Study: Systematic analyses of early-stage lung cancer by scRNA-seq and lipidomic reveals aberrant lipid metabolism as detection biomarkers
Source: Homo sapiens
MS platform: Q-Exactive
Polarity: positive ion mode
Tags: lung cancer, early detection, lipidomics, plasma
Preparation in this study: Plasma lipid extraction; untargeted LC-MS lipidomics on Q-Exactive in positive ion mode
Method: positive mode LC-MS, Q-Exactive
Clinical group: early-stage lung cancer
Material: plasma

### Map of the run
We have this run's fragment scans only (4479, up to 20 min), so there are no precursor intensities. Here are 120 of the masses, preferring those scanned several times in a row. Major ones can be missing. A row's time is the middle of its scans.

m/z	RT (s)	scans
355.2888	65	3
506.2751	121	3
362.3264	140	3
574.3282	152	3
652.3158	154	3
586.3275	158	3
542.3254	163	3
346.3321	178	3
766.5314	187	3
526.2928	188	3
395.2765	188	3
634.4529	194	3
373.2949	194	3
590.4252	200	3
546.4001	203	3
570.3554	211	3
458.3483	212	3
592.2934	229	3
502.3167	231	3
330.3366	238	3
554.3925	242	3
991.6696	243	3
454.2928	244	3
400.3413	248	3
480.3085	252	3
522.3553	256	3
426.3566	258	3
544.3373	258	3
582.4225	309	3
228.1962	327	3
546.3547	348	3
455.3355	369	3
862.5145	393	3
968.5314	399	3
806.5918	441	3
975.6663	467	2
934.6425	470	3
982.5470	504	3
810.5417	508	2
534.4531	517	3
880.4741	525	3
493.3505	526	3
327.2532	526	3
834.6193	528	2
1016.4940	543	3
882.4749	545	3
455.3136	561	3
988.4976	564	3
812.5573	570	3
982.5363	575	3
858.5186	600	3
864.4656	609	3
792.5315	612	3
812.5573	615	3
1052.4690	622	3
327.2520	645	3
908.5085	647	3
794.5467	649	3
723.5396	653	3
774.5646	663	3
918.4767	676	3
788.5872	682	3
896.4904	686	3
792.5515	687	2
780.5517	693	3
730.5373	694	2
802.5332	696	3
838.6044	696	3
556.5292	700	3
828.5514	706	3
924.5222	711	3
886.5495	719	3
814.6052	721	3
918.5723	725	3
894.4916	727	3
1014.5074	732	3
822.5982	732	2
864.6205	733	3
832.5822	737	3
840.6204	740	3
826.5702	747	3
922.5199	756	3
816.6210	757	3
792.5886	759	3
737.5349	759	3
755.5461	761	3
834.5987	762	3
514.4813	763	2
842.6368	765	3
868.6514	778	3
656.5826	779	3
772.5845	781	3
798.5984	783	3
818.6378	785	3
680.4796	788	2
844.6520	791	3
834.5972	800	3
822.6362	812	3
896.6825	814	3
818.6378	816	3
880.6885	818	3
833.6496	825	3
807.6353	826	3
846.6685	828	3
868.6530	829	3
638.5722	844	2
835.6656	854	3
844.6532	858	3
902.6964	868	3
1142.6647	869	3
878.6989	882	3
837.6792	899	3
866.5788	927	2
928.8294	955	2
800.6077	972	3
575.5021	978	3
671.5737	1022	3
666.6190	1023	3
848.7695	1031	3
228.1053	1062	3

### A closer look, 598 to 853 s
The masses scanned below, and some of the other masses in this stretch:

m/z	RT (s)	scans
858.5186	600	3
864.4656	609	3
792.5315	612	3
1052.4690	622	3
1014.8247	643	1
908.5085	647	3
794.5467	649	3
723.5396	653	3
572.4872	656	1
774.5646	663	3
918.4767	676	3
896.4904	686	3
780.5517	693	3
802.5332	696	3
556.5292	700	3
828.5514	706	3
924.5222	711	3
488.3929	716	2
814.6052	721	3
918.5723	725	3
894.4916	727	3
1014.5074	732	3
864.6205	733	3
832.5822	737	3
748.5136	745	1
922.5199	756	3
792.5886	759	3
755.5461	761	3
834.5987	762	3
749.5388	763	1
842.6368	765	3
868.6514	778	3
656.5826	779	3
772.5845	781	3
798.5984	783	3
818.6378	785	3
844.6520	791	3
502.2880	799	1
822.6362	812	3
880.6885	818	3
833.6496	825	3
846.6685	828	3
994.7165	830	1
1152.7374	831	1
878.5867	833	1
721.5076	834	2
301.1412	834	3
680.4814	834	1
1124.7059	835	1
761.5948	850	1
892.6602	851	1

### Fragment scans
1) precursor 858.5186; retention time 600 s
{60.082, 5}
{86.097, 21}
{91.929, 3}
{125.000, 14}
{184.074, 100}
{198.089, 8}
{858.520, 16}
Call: Low-mass fragments fit 86.097 C5H12N+, 60.082 C3H10N+.

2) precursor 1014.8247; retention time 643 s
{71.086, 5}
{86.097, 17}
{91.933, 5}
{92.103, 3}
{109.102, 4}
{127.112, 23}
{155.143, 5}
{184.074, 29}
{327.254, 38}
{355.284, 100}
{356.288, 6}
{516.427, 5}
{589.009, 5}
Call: Ion formula probably C58H112NO12+.
Peak formulas, by exact mass: 71.086 = C5H11+; 86.097 = C5H12N+; 109.102 = C8H13+; 127.112 = C8H15O+; 155.143 = C10H19O+; 327.254 = C19H35O4+; 355.284 = C21H39O4+; 516.427 = C29H58NO6+

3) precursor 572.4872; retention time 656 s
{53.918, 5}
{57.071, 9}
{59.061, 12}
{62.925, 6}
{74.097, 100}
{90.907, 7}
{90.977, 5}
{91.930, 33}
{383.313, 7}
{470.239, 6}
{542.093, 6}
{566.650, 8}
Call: Low-mass fragments fit 74.097 C4H12N+, 59.061 C2H7N2+, 57.071 C4H9+.

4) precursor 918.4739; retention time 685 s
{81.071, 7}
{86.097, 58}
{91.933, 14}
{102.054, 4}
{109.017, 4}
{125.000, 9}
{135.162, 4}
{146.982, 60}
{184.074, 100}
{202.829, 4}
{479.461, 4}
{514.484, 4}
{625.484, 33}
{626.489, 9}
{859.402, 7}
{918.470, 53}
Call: Low-mass fragments fit 86.097 C5H12N+, 81.071 C6H9+.

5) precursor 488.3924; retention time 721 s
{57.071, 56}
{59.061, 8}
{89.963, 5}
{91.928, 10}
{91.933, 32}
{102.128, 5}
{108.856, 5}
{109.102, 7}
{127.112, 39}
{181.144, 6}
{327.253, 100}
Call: Ion formula probably C27H54NO6+.
Peak formulas, by exact mass: 57.071 = C4H9+; 109.102 = C8H13+; 127.112 = C8H15O+; 327.253 = C19H35O4+ loss of C8H19NO2

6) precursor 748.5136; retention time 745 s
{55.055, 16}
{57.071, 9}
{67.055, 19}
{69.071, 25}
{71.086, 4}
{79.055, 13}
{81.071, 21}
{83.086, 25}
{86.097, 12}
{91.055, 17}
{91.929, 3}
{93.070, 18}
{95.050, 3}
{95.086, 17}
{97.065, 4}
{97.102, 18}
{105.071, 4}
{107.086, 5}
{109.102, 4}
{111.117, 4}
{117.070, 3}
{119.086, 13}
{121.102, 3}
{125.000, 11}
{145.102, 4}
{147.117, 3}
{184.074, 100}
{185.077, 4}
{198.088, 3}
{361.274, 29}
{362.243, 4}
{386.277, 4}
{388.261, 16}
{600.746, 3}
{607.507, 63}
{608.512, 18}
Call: Low-mass fragments fit 119.086 C9H11+, 107.086 C8H11+, 97.102 C7H13+, 95.086 C7H11+, 93.070 C7H9+, 91.055 C7H7+, 86.097 C5H12N+, 83.086 C6H11+, 81.071 C6H9+, 79.055 C6H7+, 69.071 C5H9+, 67.055 C5H7+, 57.071 C4H9+, 55.055 C4H7+. Candidate ion formulas, none certain: C39H75NO10P+, score 0.39.

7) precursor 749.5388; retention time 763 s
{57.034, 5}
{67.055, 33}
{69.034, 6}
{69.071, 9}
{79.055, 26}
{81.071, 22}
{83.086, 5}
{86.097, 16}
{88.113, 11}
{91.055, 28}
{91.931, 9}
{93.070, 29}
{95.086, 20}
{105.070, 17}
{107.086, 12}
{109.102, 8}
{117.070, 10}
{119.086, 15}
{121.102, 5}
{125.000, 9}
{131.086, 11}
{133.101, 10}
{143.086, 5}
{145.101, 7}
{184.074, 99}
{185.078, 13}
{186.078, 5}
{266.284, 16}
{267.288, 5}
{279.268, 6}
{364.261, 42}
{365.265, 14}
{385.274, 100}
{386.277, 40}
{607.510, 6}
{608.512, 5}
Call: Low-mass fragments fit 145.101 C11H13+, 133.101 C10H13+, 131.086 C10H11+, 121.102 C9H13+, 119.086 C9H11+, 117.070 C9H9+, 109.102 C8H13+, 107.086 C8H11+, 105.070 C8H9+, 95.086 C7H11+, 93.070 C7H9+, 91.055 C7H7+, 88.113 C5H14N+, 86.097 C5H12N+, 83.086 C6H11+, 81.071 C6H9+, 79.055 C6H7+, 69.071 C5H9+, 67.055 C5H7+.

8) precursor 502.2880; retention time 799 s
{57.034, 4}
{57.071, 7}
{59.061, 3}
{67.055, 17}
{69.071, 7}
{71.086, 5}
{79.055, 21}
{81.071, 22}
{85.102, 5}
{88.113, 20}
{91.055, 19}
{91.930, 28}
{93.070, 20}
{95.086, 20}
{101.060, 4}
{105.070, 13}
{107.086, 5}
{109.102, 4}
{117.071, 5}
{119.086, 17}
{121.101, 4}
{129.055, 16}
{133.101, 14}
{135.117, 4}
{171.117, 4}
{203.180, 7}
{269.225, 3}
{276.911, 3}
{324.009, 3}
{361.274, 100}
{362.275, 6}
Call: Low-mass fragments fit 119.086 C9H11+, 107.086 C8H11+, 105.070 C8H9+, 95.086 C7H11+, 93.070 C7H9+, 91.055 C7H7+, 88.113 C5H14N+, 85.102 C6H13+, 81.071 C6H9+, 79.055 C6H7+, 71.086 C5H11+, 69.071 C5H9+, 67.055 C5H7+, 57.071 C4H9+.

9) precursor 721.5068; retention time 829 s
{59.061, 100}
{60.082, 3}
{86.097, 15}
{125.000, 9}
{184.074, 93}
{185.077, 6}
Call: Ion formula probably C44H70N2O4P+. Another ion of the same compound would help confirm this. (p = 0.63).
Peak formulas, by exact mass: 59.061 = C2H7N2+; 86.097 = C5H12N+; 125.000 = C2H6O4P+; 184.074 = C5H15NO4P+

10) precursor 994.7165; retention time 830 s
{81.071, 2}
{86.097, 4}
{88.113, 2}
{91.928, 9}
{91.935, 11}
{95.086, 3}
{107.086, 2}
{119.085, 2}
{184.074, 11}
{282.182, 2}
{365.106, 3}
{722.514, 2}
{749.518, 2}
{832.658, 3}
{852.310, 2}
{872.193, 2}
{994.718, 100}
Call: Low-mass fragments fit 107.086 C8H11+, 95.086 C7H11+, 88.113 C5H14N+, 86.097 C5H12N+, 81.071 C6H9+.

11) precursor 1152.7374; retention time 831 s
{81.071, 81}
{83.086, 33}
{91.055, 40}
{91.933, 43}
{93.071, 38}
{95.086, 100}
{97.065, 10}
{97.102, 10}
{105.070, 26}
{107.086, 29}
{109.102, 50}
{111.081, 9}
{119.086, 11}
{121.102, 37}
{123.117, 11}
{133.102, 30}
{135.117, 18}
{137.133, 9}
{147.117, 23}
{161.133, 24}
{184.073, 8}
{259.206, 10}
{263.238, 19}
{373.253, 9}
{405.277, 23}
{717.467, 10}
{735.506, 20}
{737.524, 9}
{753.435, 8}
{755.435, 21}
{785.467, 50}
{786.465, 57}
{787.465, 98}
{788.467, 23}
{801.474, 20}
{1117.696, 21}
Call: Low-mass fragments fit 147.117 C11H15+, 137.133 C10H17+, 135.117 C10H15+, 133.102 C10H13+, 123.117 C9H15+, 121.102 C9H13+, 119.086 C9H11+, 109.102 C8H13+, 107.086 C8H11+, 105.070 C8H9+, 97.102 C7H13+, 95.086 C7H11+, 93.071 C7H9+, 91.055 C7H7+, 83.086 C6H11+, 81.071 C6H9+.

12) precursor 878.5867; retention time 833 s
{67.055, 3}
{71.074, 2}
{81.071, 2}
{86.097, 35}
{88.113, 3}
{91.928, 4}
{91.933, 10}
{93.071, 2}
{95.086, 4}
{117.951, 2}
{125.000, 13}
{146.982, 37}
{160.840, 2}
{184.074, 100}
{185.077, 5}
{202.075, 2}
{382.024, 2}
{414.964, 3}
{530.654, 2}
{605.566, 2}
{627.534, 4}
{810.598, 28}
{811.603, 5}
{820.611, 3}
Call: Ion formula probably C47H86NNaO10P+. Another ion of the same compound would help confirm this. (p = 0.75).
Peak formulas, by exact mass: 86.097 = C5H12N+; 146.982 = C2H5NaO4P+

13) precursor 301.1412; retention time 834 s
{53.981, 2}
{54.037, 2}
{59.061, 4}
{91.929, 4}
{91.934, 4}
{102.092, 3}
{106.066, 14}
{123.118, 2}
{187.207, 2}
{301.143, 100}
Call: Low-mass fragments fit 123.118 C9H15+, 106.066 C7H8N+, 59.061 C2H7N2+.

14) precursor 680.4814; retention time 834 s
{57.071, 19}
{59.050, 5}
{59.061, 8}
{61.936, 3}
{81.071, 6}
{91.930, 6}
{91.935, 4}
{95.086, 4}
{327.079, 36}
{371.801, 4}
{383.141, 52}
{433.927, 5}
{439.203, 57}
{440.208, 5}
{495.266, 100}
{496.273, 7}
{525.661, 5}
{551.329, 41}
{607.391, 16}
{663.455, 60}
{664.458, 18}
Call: Likely Tris(2,4-di-tert-butylphenyl)phosphate, CC(C)(C)c1ccc(OP(=O)(Oc2ccc(C(C)(C)C)cc2C(C)(C)C)Oc2ccc(C(C)(C)C)cc2C(C)(C)C)c(C(C)(C)C)c1 (C42H63O4P, [M+NH4]+). (p = 0.84). Class: Organic phosphoric acids and derivatives.
Ranked candidates for C42H63O4P [M+NH4]+: Tris(2,4-di-tert-butylphenyl)phosphate, CC(C)(C)c1ccc(OP(=O)(Oc2ccc(C(C)(C)C)cc2C(C)(C)C)Oc2ccc(C(C)(C)C)cc2C(C)(C)C)c(C(C)(C)C)c1, p=84%; something else, p=16%
Peak formulas, by exact mass: 57.071 = C4H9+; 59.050 = C3H7O+; 81.071 = C6H9+; 95.086 = C7H11+; 327.079 = C18H16O4P+; 383.141 = C22H24O4P+; 439.203 = C26H32O4P+; 495.266 = C30H40O4P+ loss of C12H27N; 551.329 = C34H48O4P+ loss of C8H19N; 607.391 = C38H56O4P+ loss of C4H11N; 663.455 = C42H64O4P+ loss of NH3

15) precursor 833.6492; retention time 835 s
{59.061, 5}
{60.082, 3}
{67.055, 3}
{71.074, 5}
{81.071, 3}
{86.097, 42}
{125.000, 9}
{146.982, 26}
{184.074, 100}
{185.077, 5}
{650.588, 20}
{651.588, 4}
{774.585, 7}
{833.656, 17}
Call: Ion formula probably C47H91N2NaO6P+. (p = 0.67).
Peak formulas, by exact mass: 59.061 = C2H7N2+; 86.097 = C5H12N+; 774.585 = C44H82NNaO6P+ loss of C3H9N; 833.656 = precursor

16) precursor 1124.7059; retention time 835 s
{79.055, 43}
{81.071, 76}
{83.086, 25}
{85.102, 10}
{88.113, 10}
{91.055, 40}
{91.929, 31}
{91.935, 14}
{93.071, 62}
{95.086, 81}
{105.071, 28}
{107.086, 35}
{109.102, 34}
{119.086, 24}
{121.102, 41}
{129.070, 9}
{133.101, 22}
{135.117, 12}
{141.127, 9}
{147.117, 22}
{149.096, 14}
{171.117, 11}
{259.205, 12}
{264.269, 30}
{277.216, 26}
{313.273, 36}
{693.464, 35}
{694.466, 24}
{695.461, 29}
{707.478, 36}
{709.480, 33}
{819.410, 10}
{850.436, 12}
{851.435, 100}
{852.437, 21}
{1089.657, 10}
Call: Low-mass fragments fit 135.117 C10H15+, 133.101 C10H13+, 129.070 C10H9+, 121.102 C9H13+, 119.086 C9H11+, 109.102 C8H13+, 107.086 C8H11+, 105.071 C8H9+, 95.086 C7H11+, 93.071 C7H9+, 91.055 C7H7+, 88.113 C5H14N+, 85.102 C6H13+, 83.086 C6H11+, 81.071 C6H9+, 79.055 C6H7+.

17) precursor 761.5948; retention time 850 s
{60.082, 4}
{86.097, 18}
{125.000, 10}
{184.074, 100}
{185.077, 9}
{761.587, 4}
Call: Tentatively the lipid PC 34:1 (C42H82NO8P, [M+H]+). The selected precursor is its M+1 isotope peak. (p = 0.66)

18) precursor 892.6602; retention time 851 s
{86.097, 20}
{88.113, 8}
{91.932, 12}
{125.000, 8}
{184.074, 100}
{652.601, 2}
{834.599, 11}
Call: Low-mass fragments fit 88.113 C5H14N+, 86.097 C5H12N+.

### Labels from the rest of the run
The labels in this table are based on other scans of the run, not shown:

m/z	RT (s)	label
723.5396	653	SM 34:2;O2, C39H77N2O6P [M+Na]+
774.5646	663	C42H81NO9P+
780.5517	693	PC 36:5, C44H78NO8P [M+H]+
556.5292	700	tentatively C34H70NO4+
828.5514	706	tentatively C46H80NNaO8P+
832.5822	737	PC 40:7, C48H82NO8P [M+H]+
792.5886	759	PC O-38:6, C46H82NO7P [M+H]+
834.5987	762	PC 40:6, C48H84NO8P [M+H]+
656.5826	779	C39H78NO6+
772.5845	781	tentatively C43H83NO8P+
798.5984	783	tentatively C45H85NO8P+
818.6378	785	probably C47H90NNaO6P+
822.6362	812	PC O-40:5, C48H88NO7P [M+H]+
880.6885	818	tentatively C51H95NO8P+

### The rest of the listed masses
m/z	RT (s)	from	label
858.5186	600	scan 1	unknown
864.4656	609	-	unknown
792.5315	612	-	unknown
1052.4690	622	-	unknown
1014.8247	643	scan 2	tentatively C58H112NO12+
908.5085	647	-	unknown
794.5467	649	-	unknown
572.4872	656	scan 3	unknown
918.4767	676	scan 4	unknown
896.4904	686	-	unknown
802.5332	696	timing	probably [M+Na]+ of the molecule that gives 780.5517 (PC 36:5)
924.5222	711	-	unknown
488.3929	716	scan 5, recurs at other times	tentatively C27H54NO6+ (perhaps background, or a peak's tail)
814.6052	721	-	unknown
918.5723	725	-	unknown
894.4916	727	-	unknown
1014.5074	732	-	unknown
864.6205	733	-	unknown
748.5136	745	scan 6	unknown
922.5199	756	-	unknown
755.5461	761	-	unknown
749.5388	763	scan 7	unknown
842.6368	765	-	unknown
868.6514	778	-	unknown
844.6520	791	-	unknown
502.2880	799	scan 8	unknown
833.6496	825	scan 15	tentatively C47H91N2NaO6P+
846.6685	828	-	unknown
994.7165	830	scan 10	unknown
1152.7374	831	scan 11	unknown
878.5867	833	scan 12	tentatively C47H86NNaO10P+
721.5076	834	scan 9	tentatively C44H70N2O4P+
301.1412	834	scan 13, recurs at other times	unknown (perhaps background, or a peak's tail)
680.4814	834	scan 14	likely Tris(2,4-di-tert-butylphenyl)phosphate, C42H63O4P [M+NH4]+, usually a lab contaminant
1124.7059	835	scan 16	unknown
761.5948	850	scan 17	perhaps an isotope peak of C42H83NO8P+
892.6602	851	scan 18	unknown

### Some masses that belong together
- At 693 s, 2 masses probably come from one molecule, PC 36:5 (C44H78NO8P): 780.5517 [M+H]+ and 802.5332 [M+Na]+.